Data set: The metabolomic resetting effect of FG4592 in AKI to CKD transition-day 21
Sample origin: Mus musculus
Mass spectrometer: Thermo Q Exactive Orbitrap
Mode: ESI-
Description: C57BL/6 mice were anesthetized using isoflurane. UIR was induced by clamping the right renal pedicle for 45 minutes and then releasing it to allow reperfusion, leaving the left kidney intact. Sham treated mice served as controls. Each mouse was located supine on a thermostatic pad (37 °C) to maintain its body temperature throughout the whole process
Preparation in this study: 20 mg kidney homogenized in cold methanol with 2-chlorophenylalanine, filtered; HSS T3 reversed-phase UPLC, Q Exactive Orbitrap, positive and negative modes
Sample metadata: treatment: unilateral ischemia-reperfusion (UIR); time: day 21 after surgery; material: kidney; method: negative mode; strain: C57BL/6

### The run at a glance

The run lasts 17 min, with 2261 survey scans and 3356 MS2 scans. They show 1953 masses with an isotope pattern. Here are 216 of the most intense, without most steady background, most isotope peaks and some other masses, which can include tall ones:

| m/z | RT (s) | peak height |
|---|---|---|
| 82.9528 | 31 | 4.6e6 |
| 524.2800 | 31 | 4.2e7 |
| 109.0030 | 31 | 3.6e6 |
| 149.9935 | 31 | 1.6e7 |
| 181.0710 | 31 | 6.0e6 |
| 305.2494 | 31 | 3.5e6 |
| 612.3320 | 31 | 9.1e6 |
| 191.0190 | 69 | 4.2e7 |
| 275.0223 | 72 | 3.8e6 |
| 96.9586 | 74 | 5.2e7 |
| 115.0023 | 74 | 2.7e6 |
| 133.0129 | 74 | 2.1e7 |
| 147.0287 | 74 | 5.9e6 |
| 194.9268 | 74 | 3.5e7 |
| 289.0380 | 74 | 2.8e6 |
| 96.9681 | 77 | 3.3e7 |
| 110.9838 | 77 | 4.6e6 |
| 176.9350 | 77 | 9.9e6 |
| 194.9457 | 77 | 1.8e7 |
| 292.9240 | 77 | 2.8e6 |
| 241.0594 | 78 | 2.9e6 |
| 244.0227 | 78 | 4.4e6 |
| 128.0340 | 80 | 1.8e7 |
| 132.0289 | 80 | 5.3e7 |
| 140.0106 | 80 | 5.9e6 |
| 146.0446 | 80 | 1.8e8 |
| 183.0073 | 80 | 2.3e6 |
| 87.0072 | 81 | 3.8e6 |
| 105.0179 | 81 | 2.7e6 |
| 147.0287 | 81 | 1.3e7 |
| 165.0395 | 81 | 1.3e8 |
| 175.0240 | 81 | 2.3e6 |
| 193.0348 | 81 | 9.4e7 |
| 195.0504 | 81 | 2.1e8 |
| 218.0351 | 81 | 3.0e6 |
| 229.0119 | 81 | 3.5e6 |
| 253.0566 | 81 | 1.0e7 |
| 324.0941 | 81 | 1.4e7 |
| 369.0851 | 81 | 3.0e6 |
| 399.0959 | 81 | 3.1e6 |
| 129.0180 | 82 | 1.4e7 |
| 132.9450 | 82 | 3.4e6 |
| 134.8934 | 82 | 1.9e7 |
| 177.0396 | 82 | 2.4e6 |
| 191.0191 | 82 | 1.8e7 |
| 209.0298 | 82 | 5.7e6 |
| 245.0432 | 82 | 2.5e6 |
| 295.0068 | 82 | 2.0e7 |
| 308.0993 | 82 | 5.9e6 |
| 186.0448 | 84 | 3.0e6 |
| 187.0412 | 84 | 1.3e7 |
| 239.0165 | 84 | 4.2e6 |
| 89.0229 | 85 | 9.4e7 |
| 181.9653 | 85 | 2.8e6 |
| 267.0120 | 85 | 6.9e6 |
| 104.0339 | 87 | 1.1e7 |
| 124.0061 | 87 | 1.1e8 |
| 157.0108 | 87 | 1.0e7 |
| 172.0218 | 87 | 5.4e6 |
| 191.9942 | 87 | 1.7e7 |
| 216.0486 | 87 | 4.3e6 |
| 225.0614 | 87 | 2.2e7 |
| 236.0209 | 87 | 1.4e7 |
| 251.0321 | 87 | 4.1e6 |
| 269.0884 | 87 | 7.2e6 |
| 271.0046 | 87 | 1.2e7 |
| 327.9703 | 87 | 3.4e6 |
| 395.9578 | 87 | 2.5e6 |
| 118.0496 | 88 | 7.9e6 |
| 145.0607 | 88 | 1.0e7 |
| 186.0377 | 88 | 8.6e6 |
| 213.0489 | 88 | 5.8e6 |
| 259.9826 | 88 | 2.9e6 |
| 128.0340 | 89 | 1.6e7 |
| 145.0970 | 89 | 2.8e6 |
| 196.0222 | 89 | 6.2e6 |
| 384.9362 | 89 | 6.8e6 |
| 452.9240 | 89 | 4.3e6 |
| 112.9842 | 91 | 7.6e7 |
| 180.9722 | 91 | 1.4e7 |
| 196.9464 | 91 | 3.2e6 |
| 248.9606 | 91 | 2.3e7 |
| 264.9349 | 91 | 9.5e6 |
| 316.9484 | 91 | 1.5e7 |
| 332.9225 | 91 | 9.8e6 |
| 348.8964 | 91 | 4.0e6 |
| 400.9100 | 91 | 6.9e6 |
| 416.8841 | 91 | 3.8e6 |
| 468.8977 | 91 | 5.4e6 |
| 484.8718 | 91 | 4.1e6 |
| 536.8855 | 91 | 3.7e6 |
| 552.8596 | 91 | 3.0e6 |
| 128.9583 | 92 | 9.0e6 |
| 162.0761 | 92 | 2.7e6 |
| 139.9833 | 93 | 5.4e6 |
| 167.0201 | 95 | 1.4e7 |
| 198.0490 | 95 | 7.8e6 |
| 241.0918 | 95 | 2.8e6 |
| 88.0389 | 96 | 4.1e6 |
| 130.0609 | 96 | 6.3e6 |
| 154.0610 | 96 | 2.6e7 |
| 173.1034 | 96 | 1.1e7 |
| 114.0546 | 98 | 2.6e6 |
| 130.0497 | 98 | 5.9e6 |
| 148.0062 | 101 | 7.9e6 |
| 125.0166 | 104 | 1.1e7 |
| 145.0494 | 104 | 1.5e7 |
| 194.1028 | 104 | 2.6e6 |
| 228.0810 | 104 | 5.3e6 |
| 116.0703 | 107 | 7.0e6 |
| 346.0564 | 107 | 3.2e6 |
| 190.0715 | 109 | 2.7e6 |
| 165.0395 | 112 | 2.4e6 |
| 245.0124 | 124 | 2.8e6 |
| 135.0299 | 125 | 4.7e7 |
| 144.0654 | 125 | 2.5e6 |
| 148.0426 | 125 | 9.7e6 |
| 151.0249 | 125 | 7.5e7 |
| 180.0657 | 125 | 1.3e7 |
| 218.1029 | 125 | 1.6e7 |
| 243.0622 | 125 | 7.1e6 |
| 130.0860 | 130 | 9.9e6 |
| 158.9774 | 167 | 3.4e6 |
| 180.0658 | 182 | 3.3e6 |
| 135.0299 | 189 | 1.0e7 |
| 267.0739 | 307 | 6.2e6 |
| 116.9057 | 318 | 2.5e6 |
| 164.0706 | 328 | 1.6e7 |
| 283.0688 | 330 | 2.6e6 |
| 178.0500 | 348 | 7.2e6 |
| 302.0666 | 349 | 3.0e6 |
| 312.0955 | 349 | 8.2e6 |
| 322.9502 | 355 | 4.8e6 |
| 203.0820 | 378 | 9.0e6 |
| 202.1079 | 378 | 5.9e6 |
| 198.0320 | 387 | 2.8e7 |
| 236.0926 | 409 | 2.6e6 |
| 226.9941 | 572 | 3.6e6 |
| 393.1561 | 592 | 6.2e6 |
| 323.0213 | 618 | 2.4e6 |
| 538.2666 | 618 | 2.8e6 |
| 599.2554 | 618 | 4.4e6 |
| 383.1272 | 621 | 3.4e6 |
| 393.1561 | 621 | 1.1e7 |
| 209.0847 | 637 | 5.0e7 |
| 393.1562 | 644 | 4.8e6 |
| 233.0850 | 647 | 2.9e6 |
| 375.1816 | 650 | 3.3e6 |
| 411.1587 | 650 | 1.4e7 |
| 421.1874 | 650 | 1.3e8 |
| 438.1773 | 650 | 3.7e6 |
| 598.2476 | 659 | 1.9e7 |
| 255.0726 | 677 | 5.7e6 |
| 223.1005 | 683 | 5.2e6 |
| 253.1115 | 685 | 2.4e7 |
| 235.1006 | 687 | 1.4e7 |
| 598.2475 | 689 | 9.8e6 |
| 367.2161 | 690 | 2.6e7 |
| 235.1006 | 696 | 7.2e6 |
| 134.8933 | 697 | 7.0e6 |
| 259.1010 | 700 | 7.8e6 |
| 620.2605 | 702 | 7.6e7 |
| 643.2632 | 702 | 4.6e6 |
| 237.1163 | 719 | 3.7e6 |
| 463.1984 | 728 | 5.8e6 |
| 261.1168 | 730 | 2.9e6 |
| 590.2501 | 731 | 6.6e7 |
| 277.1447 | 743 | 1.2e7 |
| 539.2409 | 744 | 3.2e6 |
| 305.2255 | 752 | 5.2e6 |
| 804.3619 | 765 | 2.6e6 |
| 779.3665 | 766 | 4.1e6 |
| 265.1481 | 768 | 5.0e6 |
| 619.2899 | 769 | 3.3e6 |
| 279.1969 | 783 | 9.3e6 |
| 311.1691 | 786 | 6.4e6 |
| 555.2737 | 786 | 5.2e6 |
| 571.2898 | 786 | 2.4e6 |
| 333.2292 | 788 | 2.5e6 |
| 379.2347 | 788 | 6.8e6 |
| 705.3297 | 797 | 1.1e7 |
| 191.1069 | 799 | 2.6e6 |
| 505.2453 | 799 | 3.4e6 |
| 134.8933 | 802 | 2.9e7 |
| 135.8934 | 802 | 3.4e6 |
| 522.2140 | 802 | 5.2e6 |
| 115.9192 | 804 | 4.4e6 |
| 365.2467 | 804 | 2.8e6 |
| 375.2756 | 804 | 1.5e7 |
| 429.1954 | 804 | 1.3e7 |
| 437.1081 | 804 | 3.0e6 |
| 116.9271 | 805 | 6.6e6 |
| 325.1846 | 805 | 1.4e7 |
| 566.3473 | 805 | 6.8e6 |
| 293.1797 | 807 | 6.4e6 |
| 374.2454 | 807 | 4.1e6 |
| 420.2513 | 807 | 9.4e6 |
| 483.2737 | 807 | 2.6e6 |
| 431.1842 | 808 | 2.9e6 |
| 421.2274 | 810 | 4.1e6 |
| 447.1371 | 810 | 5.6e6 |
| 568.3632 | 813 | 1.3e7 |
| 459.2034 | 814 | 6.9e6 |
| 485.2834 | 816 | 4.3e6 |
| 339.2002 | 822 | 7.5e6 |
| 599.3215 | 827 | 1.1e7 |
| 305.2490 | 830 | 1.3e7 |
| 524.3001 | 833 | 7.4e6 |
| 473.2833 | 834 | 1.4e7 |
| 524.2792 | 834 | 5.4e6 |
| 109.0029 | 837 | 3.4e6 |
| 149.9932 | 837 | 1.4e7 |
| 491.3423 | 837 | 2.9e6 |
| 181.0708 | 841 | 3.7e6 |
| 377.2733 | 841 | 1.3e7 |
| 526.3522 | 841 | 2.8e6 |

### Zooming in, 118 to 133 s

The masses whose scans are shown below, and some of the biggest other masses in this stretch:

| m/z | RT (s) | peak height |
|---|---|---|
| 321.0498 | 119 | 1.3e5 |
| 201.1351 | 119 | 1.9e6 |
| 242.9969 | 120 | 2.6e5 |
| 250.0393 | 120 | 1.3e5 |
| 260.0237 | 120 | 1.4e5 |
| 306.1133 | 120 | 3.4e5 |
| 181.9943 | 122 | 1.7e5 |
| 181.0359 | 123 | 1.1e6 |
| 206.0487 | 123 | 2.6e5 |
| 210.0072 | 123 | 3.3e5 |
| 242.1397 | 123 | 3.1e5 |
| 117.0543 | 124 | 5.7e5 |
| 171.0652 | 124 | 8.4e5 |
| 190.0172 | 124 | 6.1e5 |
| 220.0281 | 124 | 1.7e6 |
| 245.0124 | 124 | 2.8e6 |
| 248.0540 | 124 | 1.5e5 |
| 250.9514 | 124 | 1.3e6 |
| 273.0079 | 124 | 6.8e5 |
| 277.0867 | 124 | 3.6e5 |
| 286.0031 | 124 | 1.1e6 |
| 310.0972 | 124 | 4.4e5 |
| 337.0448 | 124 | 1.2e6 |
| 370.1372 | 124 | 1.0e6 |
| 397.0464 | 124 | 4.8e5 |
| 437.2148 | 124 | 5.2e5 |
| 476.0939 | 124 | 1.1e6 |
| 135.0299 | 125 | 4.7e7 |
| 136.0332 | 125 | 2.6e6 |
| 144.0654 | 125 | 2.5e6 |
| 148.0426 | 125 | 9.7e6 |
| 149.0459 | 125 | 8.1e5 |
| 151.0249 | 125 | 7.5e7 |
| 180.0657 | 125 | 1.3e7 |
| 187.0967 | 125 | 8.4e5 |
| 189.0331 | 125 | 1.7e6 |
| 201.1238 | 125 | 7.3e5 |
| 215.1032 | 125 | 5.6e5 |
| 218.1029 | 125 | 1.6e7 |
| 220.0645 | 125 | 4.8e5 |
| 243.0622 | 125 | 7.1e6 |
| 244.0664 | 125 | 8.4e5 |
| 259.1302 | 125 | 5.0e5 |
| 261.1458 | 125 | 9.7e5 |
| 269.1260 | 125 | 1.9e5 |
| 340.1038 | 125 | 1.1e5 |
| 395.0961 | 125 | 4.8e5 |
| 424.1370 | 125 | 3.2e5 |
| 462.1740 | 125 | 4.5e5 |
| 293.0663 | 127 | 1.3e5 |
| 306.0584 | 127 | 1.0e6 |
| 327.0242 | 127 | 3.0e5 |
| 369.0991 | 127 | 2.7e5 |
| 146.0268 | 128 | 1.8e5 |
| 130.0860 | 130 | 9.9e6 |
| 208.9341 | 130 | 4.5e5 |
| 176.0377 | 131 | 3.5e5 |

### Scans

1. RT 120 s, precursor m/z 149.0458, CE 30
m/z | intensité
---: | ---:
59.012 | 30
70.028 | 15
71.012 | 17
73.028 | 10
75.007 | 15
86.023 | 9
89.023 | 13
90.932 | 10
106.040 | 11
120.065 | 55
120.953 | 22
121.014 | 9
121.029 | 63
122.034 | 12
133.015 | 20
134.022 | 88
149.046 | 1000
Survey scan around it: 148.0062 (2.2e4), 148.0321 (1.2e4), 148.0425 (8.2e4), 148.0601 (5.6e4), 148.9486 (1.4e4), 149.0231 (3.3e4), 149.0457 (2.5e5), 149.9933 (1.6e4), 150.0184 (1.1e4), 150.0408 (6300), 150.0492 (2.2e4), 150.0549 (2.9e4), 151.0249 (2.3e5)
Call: Tentative composition C6H5N4O-. A better scan would help confirm this. (p = 0.74).
Annotated peaks: 149.046 precursor; 121.014 C4HN4O- (loss of C2H4); 106.040 C5H4N3- (loss of HNCO)

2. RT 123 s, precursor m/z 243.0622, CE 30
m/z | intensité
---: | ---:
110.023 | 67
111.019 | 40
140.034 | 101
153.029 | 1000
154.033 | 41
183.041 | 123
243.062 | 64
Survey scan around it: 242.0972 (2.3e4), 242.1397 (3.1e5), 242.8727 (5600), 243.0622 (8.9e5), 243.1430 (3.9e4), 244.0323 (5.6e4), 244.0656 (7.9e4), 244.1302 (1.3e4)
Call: Level 2: Pseudouridine | C9H12N2O6 | [M-H]- | O=c1[nH]cc(C2OC(CO)C(O)C2O)c(=O)[nH]1. Compound class: Nucleosides, nucleotides, and analogues > Nucleoside and nucleotide analogues.
Annotated peaks: 243.062 precursor; 183.041 C7H7N2O4- (loss of C2H4O2); 153.029 C6H5N2O3- (loss of C3H6O3); 140.034 C6H6NO3-; 111.019 C4H3N2O2- from *c1c[nH]c(=O)[nH]c1=O; 110.023 C5H4NO2-

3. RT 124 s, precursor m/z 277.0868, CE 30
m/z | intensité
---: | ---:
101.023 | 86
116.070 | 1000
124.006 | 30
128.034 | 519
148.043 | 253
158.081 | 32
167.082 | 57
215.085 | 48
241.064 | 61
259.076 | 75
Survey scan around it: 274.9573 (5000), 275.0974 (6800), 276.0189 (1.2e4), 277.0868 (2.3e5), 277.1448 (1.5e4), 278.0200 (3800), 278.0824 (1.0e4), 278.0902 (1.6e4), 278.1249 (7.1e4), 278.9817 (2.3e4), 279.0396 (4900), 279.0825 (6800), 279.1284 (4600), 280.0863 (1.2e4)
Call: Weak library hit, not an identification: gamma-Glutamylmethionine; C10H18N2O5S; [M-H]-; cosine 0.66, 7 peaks. Candidate ion formulas, none certain: C10H17N2O5S- 0.44. Neutral losses: C5H7NO3 to 148.043. Small ions: 116.070 C5H10NO2-.

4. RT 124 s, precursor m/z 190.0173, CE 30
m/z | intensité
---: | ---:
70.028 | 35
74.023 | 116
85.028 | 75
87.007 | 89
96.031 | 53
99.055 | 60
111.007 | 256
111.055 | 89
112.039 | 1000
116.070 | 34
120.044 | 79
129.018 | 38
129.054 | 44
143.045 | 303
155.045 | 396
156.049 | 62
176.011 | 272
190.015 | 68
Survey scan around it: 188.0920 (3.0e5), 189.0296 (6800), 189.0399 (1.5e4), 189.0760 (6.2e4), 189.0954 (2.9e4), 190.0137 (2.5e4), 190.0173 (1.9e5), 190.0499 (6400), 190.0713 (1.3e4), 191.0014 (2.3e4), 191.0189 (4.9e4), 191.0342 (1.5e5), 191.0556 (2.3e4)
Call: Small ions: 87.007 C3H3O3-, 74.023 C2H4NO2-.

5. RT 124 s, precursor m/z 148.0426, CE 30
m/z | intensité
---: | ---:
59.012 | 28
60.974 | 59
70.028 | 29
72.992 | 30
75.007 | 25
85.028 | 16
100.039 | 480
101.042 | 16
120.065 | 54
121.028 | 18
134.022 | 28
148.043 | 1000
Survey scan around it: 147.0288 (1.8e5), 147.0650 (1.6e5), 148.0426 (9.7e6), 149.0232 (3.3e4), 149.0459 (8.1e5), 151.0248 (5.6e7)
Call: Ion formula C5H10NO2S-; adduct and structure open. (p = 1.00).
Annotated peaks: 148.043 precursor; 100.039 C4H6NO2- (loss of CH4S); 70.028 C3H4NO- (loss of C2H6OS); 60.974 CHOS- (loss of C4H9NO); 59.012 C2H3O2- (loss of C3H7NS)

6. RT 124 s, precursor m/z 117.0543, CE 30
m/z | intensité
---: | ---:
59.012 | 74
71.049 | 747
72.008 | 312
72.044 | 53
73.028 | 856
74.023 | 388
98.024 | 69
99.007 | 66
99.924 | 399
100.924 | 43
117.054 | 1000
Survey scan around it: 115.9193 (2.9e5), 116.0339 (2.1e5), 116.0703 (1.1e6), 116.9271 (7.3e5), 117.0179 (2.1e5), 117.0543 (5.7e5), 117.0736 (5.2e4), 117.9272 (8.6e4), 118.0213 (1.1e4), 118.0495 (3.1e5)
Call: Tentative composition C5H9O3-. (p = 0.75) The spectrum may be mixed.
Annotated peaks: 117.054 precursor; 73.028 C3H5O2- (loss of C2H4O); 71.049 C4H7O- (loss of CH2O2); 59.012 C2H3O2- (loss of C3H6O)

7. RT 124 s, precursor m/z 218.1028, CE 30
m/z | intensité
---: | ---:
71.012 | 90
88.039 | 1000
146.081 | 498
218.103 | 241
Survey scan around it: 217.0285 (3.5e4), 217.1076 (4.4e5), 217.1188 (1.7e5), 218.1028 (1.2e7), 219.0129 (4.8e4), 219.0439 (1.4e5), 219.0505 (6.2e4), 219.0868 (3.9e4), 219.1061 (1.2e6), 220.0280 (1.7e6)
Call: Ion formula C9H16NO5-; adduct and structure open. (p = 1.00). Likely class: Organooxygen compounds.
Annotated peaks: 218.103 precursor; 146.081 C6H12NO3- (loss of C3H4O2); 88.039 C3H6NO2-; 71.012 C3H3O2-

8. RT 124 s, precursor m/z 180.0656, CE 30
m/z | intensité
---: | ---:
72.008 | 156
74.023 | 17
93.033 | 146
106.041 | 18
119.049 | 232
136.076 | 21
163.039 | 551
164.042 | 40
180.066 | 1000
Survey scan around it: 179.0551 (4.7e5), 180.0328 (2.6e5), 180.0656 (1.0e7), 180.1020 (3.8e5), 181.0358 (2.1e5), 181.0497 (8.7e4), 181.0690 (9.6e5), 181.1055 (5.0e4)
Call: [M-H]- of Tyrosine (C9H11NO3); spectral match. NC(Cc1ccc(O)cc1)C(=O)O. (Organic acids and derivatives / Carboxylic acids and derivatives).
Annotated peaks: 180.066 precursor; 163.039 C9H7O3- (loss of NH3); 136.076 C8H10NO- (loss of CO2); 119.049 C8H7O- (loss of CH3NO2); 93.033 C6H5O- from *c1ccc(O)cc1; 74.023 C2H4NO2- glycinate; 72.008 C2H2NO2-

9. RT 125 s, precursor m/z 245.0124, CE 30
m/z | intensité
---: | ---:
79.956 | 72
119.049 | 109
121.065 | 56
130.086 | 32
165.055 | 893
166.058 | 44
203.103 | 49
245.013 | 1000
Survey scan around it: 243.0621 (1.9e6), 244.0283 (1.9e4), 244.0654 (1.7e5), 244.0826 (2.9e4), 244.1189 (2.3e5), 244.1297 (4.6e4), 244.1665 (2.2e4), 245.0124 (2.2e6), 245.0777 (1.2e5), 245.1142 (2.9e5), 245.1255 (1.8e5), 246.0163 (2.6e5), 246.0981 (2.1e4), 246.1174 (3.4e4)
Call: Tentative composition C9H9O6S-. Another ion of the same compound would help confirm this. (p = 0.79).
Annotated peaks: 245.013 precursor; 165.055 C9H9O3- (loss of SO3); 121.065 C8H9O-; 119.049 C8H7O-

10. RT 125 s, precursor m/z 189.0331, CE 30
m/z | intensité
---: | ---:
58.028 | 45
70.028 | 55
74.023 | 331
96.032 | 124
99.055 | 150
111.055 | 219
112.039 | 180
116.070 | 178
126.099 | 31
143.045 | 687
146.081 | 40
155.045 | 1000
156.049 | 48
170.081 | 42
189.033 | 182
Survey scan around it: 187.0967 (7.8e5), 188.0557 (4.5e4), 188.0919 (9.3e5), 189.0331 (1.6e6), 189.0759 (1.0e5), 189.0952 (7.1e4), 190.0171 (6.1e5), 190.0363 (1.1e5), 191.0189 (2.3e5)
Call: Likely formula C6H10N2O3S ([M-H]-, ion C6H9N2O3S-). (p = 0.97). Likely class: Carboxylic acids and derivatives.
Candidates for C6H10N2O3S [M-H]-, with the chance of each: 2-[[(4R)-1,3-thiazolidine-4-carbonyl]amino]acetic acid, O=C(O)CNC(=O)C1CSCN1 (in silico), p=0.23; not listed, p=0.77
Annotated peaks: 189.033 precursor; 155.045 C6H7N2O3- (loss of H2S); 143.045 C5H7N2O3- (loss of CH2S); 112.039 C5H6NO2- (loss of CH3NOS); 111.055 C5H7N2O- (loss of CH2O2S); 99.055 C4H7N2O- (loss of C2H2O2S); 74.023 C2H4NO2-; 70.028 C3H4NO-; 58.028 C2H4NO-

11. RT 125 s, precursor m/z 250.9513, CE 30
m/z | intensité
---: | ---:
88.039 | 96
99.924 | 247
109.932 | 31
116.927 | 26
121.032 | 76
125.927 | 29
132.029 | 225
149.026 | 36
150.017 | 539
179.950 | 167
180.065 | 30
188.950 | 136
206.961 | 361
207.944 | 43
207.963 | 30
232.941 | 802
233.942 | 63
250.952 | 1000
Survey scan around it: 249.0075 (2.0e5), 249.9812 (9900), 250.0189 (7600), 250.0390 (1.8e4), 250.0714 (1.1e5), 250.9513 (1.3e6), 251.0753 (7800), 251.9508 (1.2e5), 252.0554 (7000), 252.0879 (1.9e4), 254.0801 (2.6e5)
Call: Likely inorganic or metal-containing ion. (p = 0.80)

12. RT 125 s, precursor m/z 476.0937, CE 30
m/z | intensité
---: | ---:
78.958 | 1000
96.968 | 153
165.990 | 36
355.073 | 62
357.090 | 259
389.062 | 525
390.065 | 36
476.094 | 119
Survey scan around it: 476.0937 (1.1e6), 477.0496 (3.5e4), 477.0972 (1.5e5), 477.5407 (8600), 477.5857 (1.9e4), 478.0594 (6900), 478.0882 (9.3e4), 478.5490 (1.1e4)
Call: Likely inorganic or metal-containing ion. (p = 0.80)

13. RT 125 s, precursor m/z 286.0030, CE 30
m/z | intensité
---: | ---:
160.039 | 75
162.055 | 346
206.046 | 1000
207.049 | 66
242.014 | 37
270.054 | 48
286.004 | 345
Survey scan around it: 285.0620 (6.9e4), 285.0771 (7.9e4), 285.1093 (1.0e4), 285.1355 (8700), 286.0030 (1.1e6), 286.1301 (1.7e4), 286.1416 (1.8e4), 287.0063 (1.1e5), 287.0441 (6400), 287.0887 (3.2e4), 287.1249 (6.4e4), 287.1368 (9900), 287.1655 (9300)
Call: Likely formula C10H9NO7S ([M-H]-, ion C10H8NO7S-). (p = 0.99).
Annotated peaks: 206.046 C10H8NO4- (loss of SO3); 162.055 C9H8NO2-; 160.039 C9H6NO2-

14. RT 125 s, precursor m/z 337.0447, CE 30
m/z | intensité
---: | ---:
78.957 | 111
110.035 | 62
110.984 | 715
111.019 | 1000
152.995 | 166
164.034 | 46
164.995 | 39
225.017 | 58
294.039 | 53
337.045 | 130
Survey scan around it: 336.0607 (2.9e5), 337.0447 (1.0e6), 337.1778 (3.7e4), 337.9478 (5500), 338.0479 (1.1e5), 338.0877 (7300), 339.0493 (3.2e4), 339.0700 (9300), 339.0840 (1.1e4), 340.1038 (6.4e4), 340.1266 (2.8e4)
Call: Tentatively COP(=O)(O)OCC1OC(n2ccc(=O)[nH]c2=O)C(O)C1O (C10H15N2O9P, [M-H]-). (p = 0.67). Likely class: Pyrimidine nucleotides.
Candidates for C10H15N2O9P [M-H]-, with the chance of each: COP(=O)(O)OCC1OC(n2ccc(=O)[nH]c2=O)C(O)C1O, p=0.67; not listed, p=0.33
Annotated peaks: 337.045 precursor; 294.039 C9H13NO8P- (loss of HNCO); 225.017 C6H10O7P-; 164.034 C8H6NO3-; 152.995 C3H6O5P-; 111.019 C4H3N2O2-; 110.984 CH4O4P-; 78.957 O3P-

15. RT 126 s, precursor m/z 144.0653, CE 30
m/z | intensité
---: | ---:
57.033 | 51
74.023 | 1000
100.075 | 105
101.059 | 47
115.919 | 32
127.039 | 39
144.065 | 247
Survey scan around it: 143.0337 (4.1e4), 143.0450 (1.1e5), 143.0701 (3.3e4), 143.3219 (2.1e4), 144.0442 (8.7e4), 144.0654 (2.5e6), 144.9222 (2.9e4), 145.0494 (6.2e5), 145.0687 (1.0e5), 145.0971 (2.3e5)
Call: Likely formula C6H11NO3 ([M-H]-, ion C6H10NO3-). (p = 0.96). Likely class: Carboxylic acids and derivatives.
Candidates for C6H11NO3 [M-H]-, with the chance of each: N-Isobutyrylglycine, CC(C)C(=O)NCC(=O)O, p=0.15; N-butyrylglycine, CCCC(=O)NCC(=O)O, p=0.10; not listed, p=0.75
Annotated peaks: 144.065 precursor; 101.059 C5H9O2- (loss of HNCO); 100.075 C5H10NO- (loss of CO2); 74.023 C2H4NO2- (loss of C4H6O); 57.033 C3H5O- (loss of C3H5NO2)

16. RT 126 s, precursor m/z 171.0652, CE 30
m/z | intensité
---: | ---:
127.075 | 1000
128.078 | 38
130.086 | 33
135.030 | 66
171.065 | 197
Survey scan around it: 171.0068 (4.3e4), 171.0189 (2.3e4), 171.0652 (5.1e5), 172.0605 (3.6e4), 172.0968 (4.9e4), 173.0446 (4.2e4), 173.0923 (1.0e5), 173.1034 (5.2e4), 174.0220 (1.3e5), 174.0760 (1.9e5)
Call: Likely formula C8H12O4 ([M-H]-, ion C8H11O4-). (p = 0.89).
Candidates for C8H12O4 [M-H]-, with the chance of each: 1,2-Cyclohexanedicarboxylic acid, O=C(O)C1CCCCC1C(=O)O, p=0.11; not listed, p=0.89
Annotated peaks: 171.065 precursor; 127.075 C7H11O2- (loss of CO2)

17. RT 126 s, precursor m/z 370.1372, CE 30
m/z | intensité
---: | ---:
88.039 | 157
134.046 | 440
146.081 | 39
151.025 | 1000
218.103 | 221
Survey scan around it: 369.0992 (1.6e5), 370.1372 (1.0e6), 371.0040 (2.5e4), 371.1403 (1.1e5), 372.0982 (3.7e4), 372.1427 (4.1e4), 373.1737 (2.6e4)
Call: Small ions: 88.039 C3H6NO2-.

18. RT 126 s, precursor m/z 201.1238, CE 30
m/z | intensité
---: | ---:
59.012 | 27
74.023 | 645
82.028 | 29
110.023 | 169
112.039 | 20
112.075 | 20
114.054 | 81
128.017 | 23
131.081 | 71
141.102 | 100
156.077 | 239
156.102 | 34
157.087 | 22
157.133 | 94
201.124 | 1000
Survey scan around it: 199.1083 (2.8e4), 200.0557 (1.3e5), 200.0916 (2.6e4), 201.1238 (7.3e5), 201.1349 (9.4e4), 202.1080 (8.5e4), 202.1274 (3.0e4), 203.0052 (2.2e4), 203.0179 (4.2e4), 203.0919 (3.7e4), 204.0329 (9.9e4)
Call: Ion formula C9H17N2O3-; adduct and structure open. (p = 0.99). Likely class: Carboxylic acids and derivatives.
Annotated peaks: 201.124 precursor; 157.133 C8H17N2O- (loss of CO2); 156.102 C8H14NO2- (loss of CH3NO); 141.102 C7H13N2O- (loss of C2H4O2); 131.081 C5H11N2O2- (loss of C4H6O); 114.054 C5H8NO2- (loss of C4H9NO); 110.023 C5H4NO2-; 82.028 C4H4NO-; 74.023 C2H4NO2-; 59.012 C2H3O2-

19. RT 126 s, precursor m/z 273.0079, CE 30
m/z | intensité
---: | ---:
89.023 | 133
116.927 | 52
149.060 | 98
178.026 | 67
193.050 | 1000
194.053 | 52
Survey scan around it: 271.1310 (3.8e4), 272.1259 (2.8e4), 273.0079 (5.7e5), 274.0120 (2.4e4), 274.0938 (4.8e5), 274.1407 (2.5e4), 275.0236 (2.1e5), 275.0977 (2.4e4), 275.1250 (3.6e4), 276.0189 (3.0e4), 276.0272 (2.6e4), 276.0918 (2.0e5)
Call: Likely formula C10H10O7S ([M-H]-, ion C10H9O7S-). (p = 0.98). Likely class: Cinnamic acids and derivatives.
Candidates for C10H10O7S [M-H]-, with the chance of each: ferulic acid 4-sulfate, COc1cc(C=CC(=O)O)ccc1OS(=O)(=O)O, p=0.48; Isoferulic acid 3-sulfate, COc1ccc(C=CC(=O)O)cc1OS(=O)(=O)O, p=0.09; not listed, p=0.43
Annotated peaks: 193.050 C10H9O4- (loss of SO3); 149.060 C9H9O2-; 89.023 C3H5O3-

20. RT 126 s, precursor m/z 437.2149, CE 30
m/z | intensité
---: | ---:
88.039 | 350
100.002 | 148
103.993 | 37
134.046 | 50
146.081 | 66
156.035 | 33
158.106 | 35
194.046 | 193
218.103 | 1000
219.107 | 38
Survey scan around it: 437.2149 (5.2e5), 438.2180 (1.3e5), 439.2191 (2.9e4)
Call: Ion formula C18H33N2O10-; adduct and structure open. (p = 1.00).
Annotated peaks: 218.103 C9H16NO5-; 146.081 C6H12NO3-; 134.046 C4H8NO4-; 100.002 C3H2NO3-; 88.039 C3H6NO2-

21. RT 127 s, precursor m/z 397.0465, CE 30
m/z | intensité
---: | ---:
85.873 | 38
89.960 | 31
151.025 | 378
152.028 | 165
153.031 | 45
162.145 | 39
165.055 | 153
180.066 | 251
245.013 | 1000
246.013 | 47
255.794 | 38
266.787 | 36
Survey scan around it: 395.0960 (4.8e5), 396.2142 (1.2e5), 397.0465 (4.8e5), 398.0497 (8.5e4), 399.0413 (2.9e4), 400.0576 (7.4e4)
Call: Candidate ion formulas, none certain: C10H13N4O13- 0.27; C14H13N4O8S- 0.12.

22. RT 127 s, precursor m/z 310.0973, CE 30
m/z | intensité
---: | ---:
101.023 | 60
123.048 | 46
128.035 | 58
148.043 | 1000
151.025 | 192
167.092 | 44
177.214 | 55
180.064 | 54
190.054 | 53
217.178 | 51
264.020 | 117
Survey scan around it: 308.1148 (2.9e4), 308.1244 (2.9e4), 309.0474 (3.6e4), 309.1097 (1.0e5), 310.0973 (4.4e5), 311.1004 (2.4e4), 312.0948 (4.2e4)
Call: Likely formula C11H21NO7S ([M-H]-, ion C11H20NO7S-). (p = 0.93).
Annotated peaks: 190.054 C7H12NO3S-; 180.064 C9H10NO3-; 167.092 C6H15O5-; 151.025 C4H7O6-; 148.043 C5H10NO2S-; 128.035 C5H6NO3-; 123.048 C4H11O2S-; 101.023 C4H5O3-

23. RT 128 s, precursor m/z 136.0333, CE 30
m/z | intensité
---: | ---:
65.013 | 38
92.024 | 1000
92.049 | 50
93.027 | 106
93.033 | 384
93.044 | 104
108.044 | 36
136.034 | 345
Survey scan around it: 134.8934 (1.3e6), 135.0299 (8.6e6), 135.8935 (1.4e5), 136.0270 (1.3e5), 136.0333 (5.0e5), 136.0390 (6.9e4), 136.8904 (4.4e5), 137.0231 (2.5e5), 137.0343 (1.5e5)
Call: Ion formula C5H3N4O-; adduct and structure open. (p = 0.98) Likely class: Imidazopyrimidines. The selected precursor is its M+1 isotope peak.

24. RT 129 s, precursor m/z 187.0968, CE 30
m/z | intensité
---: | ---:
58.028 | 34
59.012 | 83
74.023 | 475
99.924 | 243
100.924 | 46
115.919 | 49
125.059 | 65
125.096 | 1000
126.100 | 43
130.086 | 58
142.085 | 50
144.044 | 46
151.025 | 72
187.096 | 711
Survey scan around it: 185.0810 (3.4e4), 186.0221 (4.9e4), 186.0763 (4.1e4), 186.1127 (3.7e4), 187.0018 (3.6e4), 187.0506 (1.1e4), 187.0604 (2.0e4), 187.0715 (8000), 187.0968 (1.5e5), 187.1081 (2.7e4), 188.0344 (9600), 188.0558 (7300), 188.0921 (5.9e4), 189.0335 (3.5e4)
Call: Tentatively Azelaic acid, O=C(O)CCCCCCCC(=O)O or a related isomer (C9H16O4, [M-H]-). (p = 0.53). Likely class: Fatty Acyls.
Candidates for C9H16O4 [M-H]-, with the chance of each: Azelaic acid, O=C(O)CCCCCCCC(=O)O, p=0.30; 3,4-dimethylheptanedioic acid, CC(CCC(=O)O)C(C)CC(=O)O, p=0.10; 3,5-dimethylheptanedioic acid, CC(CC(=O)O)CC(C)CC(=O)O, p=0.03; not listed, p=0.57
Annotated peaks: 187.096 precursor; 125.096 C8H13O- (loss of CH2O3); 125.059 C7H9O2- (loss of C2H6O2); 59.012 C2H3O2-

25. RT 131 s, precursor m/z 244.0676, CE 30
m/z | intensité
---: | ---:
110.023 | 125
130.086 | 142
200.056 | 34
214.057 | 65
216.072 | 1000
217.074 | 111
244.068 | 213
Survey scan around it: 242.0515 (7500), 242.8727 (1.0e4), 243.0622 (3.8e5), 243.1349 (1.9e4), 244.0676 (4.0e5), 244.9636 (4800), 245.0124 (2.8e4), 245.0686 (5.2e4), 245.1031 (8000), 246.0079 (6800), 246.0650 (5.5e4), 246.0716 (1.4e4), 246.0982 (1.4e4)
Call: Neutral losses: CO to 216.072.

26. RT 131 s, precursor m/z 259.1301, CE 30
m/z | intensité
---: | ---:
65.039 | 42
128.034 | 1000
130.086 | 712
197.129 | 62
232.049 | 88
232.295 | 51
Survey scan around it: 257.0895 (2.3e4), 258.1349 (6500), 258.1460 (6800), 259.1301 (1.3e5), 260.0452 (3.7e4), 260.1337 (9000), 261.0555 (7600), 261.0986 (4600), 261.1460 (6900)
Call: Ion formula C11H19N2O5-; adduct and structure open. (p = 1.00). Likely class: Carboxylic acids and derivatives.
Annotated peaks: 197.129 C10H17N2O2- (loss of CH2O3); 130.086 C6H12NO2-; 128.034 C5H6NO3-; 65.039 C5H5-

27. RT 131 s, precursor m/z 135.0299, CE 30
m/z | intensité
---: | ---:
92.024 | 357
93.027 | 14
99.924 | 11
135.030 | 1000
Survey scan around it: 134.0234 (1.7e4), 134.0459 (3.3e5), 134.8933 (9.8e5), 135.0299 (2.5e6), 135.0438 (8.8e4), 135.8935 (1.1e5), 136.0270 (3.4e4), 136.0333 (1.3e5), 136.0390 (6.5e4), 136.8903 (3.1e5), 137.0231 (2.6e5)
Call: Ion formula C5H3N4O-; adduct and structure open. (p = 1.00). Likely class: Imidazopyrimidines.
Annotated peaks: 135.030 precursor; 92.024 C4H2N3- (loss of HNCO)

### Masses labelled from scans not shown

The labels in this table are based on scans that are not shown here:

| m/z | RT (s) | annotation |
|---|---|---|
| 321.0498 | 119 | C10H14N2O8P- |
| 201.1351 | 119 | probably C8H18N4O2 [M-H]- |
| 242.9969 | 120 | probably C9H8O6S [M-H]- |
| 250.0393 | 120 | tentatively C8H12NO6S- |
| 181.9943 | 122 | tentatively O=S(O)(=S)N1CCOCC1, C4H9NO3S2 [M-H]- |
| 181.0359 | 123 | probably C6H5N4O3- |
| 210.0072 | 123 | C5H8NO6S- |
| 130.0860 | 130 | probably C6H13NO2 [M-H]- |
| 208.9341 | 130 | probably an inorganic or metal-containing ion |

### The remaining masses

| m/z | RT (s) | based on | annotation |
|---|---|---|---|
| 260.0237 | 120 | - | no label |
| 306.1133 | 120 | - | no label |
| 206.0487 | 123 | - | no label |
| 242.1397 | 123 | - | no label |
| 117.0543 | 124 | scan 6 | tentatively C5H9O3- (the spectrum may be mixed) |
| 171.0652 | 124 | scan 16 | probably C8H12O4 [M-H]- |
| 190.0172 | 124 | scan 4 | no label |
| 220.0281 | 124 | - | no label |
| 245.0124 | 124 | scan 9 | tentatively C9H9O6S- |
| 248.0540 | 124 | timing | probably [M-H+HCOONa]- of the molecule that gives 180.0657 (putatively Tyrosine) |
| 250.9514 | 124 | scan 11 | probably an inorganic or metal-containing ion |
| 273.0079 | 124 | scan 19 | probably C10H10O7S [M-H]- |
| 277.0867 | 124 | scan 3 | no label |
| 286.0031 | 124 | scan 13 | probably C10H9NO7S [M-H]- |
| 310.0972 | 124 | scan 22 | probably C11H21NO7S [M-H]- |
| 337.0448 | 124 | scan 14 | tentatively COP(=O)(O)OCC1OC(n2ccc(=O)[nH]c2=O)C(O)C1O, C10H15N2O9P [M-H]- |
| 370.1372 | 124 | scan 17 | no label |
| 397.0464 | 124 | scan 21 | no label |
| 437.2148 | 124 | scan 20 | C18H33N2O10- |
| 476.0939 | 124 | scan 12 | probably an inorganic or metal-containing ion |
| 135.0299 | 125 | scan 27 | C5H3N4O- |
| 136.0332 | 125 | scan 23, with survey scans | probably an isotope peak of 135.0299 |
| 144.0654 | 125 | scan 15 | probably C6H11NO3 [M-H]- |
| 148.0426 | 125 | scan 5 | C5H10NO2S- |
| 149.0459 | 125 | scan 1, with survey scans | probably an isotope peak of 148.0426, and not the ion that its scan alone suggests |
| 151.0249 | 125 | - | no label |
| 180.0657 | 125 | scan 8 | putatively Tyrosine, C9H11NO3 [M-H]- |
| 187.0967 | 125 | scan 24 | tentatively Azelaic acid or an isomer, C9H16O4 [M-H]- |
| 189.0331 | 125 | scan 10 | probably C6H10N2O3S [M-H]- |
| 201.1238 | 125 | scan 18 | C9H17N2O3- |
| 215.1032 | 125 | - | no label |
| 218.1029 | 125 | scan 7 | C9H16NO5- |
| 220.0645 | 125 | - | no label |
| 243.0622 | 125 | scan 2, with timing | putatively Pseudouridine, C9H12N2O6 [M-H]-, though it may just be [M+NO3]- of the molecule that gives 180.0657 (putatively Tyrosine) |
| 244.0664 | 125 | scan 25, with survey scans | probably an isotope peak of 243.0622 |
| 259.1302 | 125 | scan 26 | C11H19N2O5- |
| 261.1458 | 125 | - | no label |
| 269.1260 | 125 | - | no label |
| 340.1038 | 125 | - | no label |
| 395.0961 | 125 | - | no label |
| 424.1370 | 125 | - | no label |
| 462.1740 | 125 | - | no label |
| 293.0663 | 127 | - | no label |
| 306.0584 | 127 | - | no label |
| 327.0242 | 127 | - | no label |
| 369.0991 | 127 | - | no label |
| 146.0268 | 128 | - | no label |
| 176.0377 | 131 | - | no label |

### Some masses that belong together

- At 125 s, 2 masses probably come from one molecule, putatively Tyrosine (C9H11NO3): 180.0657 [M-H]- and 248.0540 [M-H+HCOONa]-.